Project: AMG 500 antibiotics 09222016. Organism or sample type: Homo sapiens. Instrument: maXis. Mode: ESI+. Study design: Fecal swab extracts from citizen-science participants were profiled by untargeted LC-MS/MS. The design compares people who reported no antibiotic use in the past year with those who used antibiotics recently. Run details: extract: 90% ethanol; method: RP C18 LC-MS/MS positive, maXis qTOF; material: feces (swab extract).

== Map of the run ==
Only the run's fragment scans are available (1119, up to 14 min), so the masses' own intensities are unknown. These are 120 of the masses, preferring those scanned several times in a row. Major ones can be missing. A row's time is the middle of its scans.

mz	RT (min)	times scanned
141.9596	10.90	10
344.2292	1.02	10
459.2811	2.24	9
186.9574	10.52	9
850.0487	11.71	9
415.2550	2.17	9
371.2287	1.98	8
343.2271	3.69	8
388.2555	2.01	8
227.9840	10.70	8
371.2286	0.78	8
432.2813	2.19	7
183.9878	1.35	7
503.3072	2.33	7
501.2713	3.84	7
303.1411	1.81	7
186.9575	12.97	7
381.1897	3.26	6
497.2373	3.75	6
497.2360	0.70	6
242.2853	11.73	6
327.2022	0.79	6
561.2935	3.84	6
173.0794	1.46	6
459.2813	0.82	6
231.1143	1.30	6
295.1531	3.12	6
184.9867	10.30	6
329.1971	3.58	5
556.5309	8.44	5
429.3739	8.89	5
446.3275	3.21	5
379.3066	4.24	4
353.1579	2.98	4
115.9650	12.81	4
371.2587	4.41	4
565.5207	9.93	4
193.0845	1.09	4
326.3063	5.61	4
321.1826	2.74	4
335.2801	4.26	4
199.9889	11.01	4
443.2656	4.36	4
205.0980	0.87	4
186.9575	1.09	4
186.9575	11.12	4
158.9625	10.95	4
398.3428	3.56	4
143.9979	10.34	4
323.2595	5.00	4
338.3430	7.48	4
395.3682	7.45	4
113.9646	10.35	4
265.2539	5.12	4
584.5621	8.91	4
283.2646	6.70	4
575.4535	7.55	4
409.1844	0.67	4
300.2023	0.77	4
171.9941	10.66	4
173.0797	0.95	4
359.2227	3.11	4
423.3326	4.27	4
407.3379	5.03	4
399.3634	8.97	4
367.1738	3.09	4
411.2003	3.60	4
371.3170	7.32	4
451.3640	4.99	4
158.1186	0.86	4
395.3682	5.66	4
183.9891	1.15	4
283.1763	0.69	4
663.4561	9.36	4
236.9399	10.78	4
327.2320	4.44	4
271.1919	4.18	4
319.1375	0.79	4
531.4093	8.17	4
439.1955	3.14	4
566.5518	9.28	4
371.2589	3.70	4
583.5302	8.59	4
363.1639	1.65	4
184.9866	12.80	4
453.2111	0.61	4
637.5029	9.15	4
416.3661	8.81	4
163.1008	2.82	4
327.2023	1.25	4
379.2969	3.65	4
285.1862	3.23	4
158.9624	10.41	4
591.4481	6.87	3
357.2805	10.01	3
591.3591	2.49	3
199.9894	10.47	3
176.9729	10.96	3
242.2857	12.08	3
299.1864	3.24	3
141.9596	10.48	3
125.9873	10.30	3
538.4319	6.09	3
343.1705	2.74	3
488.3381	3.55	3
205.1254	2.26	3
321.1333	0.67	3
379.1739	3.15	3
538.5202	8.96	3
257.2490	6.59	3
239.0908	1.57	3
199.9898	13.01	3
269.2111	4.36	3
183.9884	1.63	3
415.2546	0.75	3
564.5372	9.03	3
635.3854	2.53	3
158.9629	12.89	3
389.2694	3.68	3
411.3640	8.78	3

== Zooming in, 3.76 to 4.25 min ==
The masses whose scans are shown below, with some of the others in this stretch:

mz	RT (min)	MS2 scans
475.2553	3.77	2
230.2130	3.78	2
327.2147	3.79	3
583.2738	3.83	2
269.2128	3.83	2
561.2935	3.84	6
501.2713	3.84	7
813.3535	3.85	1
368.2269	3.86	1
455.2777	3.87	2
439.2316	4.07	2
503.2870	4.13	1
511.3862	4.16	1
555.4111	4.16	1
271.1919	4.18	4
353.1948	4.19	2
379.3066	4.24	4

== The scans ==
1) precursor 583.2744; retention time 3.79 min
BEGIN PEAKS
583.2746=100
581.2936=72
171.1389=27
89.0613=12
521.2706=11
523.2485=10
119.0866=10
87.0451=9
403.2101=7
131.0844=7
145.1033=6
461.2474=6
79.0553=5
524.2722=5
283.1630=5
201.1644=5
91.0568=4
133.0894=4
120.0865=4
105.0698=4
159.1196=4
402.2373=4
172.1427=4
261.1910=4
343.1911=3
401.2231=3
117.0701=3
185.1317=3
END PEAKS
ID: Best ion formula, uncertain: C27H44NaO12+. This scan alone may not settle the call.

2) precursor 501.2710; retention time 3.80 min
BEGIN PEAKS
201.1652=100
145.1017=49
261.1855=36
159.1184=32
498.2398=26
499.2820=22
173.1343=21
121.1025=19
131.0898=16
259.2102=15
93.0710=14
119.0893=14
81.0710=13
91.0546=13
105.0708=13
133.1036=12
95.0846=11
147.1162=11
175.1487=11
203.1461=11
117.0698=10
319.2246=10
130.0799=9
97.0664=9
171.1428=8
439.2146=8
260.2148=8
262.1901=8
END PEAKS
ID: Ion C25H41O10+, likely [M+H]+ of C25H40O10; structure open. This scan alone may not settle the call.
Peaks: 81.0710 = C6H9+ | 91.0546 = C7H7+ | 93.0710 = C7H9+ | 97.0664 = C6H9O+ | 105.0708 = C8H9+ | 117.0698 = C9H9+ | 121.1025 = C9H13+ | 145.1017 = C11H13+ | 159.1184 = C12H15+ | 173.1343 = C13H17+ | 175.1487 = C13H19+ | 201.1652 = C15H21+ | 261.1855 = C17H25O2+

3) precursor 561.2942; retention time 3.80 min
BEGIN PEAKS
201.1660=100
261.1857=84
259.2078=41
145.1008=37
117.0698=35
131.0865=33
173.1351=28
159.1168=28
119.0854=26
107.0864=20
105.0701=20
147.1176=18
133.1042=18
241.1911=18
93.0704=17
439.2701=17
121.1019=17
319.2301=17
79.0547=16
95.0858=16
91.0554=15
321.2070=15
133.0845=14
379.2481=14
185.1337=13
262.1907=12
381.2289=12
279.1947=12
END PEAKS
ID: Fragments with one fitting formula: 147.1176 C11H15+, 131.0865 C10H11+, 121.1019 C9H13+, 107.0864 C8H11+, 105.0701 C8H9+, 95.0858 C7H11+, 93.0704 C7H9+, 91.0554 C7H7+, 79.0547 C6H7+. Commonly read as 91.0554 (benzyl or tropylium), though other structures fit.

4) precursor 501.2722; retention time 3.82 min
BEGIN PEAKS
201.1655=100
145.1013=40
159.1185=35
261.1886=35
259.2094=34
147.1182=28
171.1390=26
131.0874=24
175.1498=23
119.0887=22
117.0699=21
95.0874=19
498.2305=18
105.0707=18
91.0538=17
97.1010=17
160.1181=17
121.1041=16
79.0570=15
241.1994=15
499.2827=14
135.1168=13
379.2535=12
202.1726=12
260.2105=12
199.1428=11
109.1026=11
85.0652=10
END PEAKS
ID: Ion C25H41O10+, likely [M+H]+ of C25H40O10; structure open. This scan alone may not settle the call.
Peaks: 85.0652 = C5H9O+ | 91.0538 = C7H7+ | 97.1010 = C7H13+ | 105.0707 = C8H9+ | 109.1026 = C8H13+ | 117.0699 = C9H9+ | 131.0874 = C10H11+ | 135.1168 = C10H15+ | 145.1013 = C11H13+ | 147.1182 = C11H15+ | 159.1185 = C12H15+ | 171.1390 = C10H19O2+ | 175.1498 = C13H19+ | 201.1655 = C15H21+ | 202.1726 = C15H22+•

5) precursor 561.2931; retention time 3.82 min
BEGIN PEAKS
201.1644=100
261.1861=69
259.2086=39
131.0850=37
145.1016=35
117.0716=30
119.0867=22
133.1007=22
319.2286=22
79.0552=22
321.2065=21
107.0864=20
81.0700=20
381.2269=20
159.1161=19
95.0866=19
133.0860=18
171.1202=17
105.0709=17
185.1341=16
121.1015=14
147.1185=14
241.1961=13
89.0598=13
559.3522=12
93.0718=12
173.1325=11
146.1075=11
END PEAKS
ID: Fragments with one fitting formula: 145.1016 C11H13+, 121.1015 C9H13+, 119.0867 C9H11+, 107.0864 C8H11+, 105.0709 C8H9+, 95.0866 C7H11+, 89.0598 C4H9O2+, 81.0700 C6H9+, 79.0552 C6H7+.

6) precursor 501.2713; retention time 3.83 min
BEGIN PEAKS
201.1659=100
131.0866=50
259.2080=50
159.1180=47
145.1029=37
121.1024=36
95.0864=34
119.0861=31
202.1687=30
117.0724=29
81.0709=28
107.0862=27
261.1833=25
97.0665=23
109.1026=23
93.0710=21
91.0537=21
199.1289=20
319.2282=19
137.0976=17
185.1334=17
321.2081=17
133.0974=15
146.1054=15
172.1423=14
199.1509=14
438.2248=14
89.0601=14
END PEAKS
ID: Best ion formula, uncertain: C25H41O10+.
Peaks: 81.0709 = C6H9+ | 89.0601 = C4H9O2+ | 93.0710 = C7H9+ | 95.0864 = C7H11+ | 107.0862 = C8H11+ | 109.1026 = C8H13+ | 119.0861 = C9H11+ | 121.1024 = C9H13+ | 131.0866 = C10H11+ | 137.0976 = C9H13O+ | 145.1029 = C11H13+ | 159.1180 = C12H15+ | 185.1334 = C14H17+ | 201.1659 = C15H21+ | 259.2080 = C18H27O+ | 319.2282 = C20H31O3+ | 321.2081 = C19H29O4+

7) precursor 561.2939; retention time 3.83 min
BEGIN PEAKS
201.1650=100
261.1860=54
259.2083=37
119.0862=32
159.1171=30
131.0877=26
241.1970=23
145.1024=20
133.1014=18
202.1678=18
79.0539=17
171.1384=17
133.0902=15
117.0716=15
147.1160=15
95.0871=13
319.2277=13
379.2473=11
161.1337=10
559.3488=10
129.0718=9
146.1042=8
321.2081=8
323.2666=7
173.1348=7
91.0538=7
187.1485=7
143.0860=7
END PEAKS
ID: Fragments with one fitting formula: 161.1337 C12H17+, 159.1171 C12H15+, 145.1024 C11H13+, 143.0860 C11H11+, 133.1014 C10H13+, 119.0862 C9H11+.

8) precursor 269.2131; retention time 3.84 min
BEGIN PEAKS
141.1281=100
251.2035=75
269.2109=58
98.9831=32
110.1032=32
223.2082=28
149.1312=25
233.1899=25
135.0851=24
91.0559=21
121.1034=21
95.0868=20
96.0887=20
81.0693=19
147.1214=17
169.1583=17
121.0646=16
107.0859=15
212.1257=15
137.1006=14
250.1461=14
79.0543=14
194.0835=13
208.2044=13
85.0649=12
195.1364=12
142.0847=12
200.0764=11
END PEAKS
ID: Neutral losses: H2O to 251.2035, CH2O2 to 223.2082. Fragments with one fitting formula: 141.1281 C9H17O+, 107.0859 C8H11+, 95.0868 C7H11+, 79.0543 C6H7+.

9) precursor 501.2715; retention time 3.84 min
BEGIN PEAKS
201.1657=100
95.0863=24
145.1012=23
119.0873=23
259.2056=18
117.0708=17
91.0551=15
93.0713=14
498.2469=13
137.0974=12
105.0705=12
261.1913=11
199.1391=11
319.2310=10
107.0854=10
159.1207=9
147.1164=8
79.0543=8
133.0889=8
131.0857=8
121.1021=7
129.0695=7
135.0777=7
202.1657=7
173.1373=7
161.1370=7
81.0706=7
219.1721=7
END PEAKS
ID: Ion C25H41O10+, likely [M+H]+ of C25H40O10; structure open.
Peaks: 79.0543 = C6H7+ | 81.0706 = C6H9+ | 91.0551 = C7H7+ | 93.0713 = C7H9+ | 95.0863 = C7H11+ | 105.0705 = C8H9+ | 107.0854 = C8H11+ | 117.0708 = C9H9+ | 121.1021 = C9H13+ | 131.0857 = C10H11+ | 137.0974 = C9H13O+ | 145.1012 = C11H13+ | 201.1657 = C15H21+

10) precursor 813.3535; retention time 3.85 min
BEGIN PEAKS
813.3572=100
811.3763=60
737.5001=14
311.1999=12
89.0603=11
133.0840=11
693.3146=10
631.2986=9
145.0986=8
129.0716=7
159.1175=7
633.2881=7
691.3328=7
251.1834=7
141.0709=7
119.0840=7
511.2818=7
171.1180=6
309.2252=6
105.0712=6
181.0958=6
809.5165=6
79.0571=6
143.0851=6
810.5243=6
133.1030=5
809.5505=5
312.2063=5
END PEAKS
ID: Fragments with one fitting formula: 171.1180 C13H15+, 159.1175 C12H15+, 145.0986 C6H13N2O2+, 141.0709 C11H9+, 105.0712 C8H9+, 89.0603 C4H9O2+. Commonly read as 89.0603 (polyethylene glycol unit), though other structures fit.

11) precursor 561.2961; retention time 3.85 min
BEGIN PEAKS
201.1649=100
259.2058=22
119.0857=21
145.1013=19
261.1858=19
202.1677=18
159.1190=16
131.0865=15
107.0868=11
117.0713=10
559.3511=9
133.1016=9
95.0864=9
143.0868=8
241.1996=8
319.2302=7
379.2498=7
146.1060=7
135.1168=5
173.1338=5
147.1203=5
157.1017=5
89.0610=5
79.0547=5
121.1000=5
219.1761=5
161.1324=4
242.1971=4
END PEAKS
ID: Fragments with one fitting formula: 173.1338 C13H17+, 143.0868 C11H11+, 133.1016 C10H13+, 131.0865 C10H11+, 119.0857 C9H11+, 117.0713 C9H9+, 107.0868 C8H11+, 95.0864 C7H11+.

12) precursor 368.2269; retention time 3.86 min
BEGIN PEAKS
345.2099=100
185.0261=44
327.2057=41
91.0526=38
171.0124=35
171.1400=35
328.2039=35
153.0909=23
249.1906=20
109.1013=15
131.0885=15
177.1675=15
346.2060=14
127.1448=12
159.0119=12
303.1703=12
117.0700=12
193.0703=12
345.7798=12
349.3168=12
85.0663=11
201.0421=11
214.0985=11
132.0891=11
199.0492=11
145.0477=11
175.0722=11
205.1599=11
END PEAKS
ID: Fragments with one fitting formula: 117.0700 C9H9+, 109.1013 C8H13+.

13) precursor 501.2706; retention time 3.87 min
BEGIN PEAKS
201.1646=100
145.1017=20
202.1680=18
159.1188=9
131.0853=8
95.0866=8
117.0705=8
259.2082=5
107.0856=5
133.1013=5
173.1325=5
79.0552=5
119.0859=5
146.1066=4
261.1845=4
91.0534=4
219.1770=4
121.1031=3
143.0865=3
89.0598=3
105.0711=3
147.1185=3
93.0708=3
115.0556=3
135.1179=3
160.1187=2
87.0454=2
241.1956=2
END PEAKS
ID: Best ion formula, uncertain: C25H41O10+.
Peaks: 79.0552 = C6H7+ | 95.0866 = C7H11+ | 107.0856 = C8H11+ | 117.0705 = C9H9+ | 119.0859 = C9H11+ | 133.1013 = C10H13+ | 145.1017 = C11H13+ | 159.1188 = C12H15+ | 201.1646 = C15H21+ | 259.2082 = C18H27O+

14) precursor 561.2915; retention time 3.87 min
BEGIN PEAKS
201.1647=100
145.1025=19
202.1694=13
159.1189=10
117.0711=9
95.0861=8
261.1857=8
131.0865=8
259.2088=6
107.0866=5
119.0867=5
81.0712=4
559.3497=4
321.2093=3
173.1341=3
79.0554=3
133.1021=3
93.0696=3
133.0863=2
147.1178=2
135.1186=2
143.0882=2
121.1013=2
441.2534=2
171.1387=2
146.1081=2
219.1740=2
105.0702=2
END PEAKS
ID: Fragments with one fitting formula: 145.1025 C11H13+, 131.0865 C10H11+, 117.0711 C9H9+, 95.0861 C7H11+.

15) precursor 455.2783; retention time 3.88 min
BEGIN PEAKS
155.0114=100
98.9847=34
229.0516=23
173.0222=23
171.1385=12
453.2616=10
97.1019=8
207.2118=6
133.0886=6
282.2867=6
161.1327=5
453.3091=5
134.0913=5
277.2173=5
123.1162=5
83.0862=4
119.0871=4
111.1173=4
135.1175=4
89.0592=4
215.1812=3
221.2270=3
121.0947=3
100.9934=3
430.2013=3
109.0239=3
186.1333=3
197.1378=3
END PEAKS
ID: Best ion formula, uncertain: C21H44O8P+.
Peaks: 83.0862 = C6H11+ | 97.1019 = C7H13+ | 98.9847 = H4O4P+ | 111.1173 = C8H15+ | 119.0871 = C9H11+ | 155.0114 = C3H8O5P+ | 161.1327 = C12H17+ | 171.1385 = C10H19O2+ | 173.0222 = C3H10O6P+ | 207.2118 = C15H27+ | 277.2173 = C18H29O2+

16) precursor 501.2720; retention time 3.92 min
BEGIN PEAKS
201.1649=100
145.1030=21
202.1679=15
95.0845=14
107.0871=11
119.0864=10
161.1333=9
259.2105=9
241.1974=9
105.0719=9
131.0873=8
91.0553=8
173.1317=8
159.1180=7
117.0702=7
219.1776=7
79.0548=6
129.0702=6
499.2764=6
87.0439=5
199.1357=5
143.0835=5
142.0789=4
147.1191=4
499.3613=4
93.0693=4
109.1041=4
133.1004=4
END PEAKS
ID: Ion C25H41O10+, likely [M+H]+ of C25H40O10; structure open.
Peaks: 79.0548 = C6H7+ | 87.0439 = C4H7O2+ | 91.0553 = C7H7+ | 107.0871 = C8H11+ | 117.0702 = C9H9+ | 119.0864 = C9H11+ | 129.0702 = C10H9+ | 131.0873 = C10H11+ | 145.1030 = C11H13+ | 159.1180 = C12H15+ | 161.1333 = C12H17+ | 201.1649 = C15H21+ | 241.1974 = C18H25+

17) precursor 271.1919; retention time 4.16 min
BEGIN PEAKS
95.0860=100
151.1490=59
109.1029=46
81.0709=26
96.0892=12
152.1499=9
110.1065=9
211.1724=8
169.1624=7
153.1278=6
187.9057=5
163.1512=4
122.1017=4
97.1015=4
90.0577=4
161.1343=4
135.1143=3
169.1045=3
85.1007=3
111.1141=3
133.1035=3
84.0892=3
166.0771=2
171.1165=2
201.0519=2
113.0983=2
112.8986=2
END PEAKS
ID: Ion C15H27O4+, likely [M+H]+ of C15H26O4; structure open. This scan alone may not settle the call.
Peaks: 81.0709 = C6H9+ | 95.0860 = C7H11+ | 97.1015 = C7H13+ | 109.1029 = C8H13+ | 151.1490 = C11H19+ | 153.1278 = C10H17O+

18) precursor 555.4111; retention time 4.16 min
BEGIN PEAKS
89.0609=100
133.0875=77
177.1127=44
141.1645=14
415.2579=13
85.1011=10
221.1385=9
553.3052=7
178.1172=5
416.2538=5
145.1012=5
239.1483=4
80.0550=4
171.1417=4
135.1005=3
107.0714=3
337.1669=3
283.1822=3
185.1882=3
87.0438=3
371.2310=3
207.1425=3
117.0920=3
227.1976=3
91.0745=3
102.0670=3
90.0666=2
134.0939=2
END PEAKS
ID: Ion C28H59O10+, likely [M+H]+ of C28H58O10; structure open. Class: Organooxygen compounds.
Ranked candidates for C28H58O10 [M+H]+: 0.21 CCCCCCCCCCOCCOCCOCCOCCOCCOCCOCCOCCOCCO | 0.04 CC(C)CCCCCCCOCCOCCOCCOCCOCCOCCOCCOCCOCCO | 0.03 CCCCCCCCC(C)OCCOCCOCCOCCOCCOCCOCCOCCOCCO (in silico) | 0.72 none of these
Peaks: 85.1011 = C6H13+ | 89.0609 = C4H9O2+ | 133.0875 = C6H13O3+ | 141.1645 = C10H21+ | 145.1012 = C11H13+ | 177.1127 = C8H17O4+ | 415.2579 = C18H39O10+

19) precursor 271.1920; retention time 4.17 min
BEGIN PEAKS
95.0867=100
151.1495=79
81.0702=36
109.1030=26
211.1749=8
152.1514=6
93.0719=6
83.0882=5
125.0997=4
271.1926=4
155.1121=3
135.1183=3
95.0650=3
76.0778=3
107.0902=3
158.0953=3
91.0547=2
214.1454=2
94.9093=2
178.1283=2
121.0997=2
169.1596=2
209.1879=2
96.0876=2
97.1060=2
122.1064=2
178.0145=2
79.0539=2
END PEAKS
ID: Ion C15H27O4+, likely [M+H]+ of C15H26O4; structure open. This scan alone may not settle the call.
Peaks: 81.0702 = C6H9+ | 95.0867 = C7H11+ | 151.1495 = C11H19+ | 271.1926 = C15H27O4+ precursor

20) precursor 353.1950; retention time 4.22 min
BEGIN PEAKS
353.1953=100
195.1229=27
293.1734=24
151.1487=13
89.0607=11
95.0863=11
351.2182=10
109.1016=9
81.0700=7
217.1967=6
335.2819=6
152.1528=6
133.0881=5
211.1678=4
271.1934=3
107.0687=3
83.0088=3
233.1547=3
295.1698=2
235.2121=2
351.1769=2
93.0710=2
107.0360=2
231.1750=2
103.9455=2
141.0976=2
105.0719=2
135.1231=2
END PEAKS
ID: Ion C17H30NaO6+, likely [M+Na]+ of C17H30O6; structure open.
Ranked candidates for C17H30O6 [M+Na]+: 0.05 CCCCCCCCC(OC(C)=O)C(COC(C)=O)OC(C)=O (in silico) | 0.05 2,2-bis(acetyloxymethyl)nonyl acetate, CCCCCCCC(COC(C)=O)(COC(C)=O)COC(C)=O | 0.90 none of these
Peaks: 81.0700 = C6H9+ | 89.0607 = C4H9O2+ | 93.0710 = C7H9+ | 95.0863 = C7H11+ | 109.1016 = C8H13+ | 151.1487 = C11H19+ | 211.1678 = C11H24NaO2+ | 217.1967 = C16H25+ | 231.1750 = C16H23O+ | 233.1547 = C15H21O2+ | 293.1734 = C15H26NaO4+ (loss of C2H4O2) | 353.1953 = C17H30NaO6+ precursor

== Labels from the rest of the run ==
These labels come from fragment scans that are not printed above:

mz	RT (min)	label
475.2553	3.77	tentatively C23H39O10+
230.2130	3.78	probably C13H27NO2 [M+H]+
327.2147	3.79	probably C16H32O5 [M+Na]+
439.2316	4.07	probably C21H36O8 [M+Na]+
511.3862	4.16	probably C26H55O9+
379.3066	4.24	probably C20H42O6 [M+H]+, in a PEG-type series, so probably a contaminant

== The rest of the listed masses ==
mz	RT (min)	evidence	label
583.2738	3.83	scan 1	tentatively C27H44NaO12+
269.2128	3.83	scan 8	unassigned
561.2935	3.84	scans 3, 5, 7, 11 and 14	unassigned
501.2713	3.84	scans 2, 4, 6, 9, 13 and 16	probably C25H40O10 [M+H]+
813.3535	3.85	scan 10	unassigned
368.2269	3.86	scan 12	unassigned
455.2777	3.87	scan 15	tentatively C21H44O8P+
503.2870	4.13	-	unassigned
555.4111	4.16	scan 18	probably C28H58O10 [M+H]+
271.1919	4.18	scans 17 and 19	probably C15H26O4 [M+H]+
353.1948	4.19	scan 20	probably C17H30O6 [M+Na]+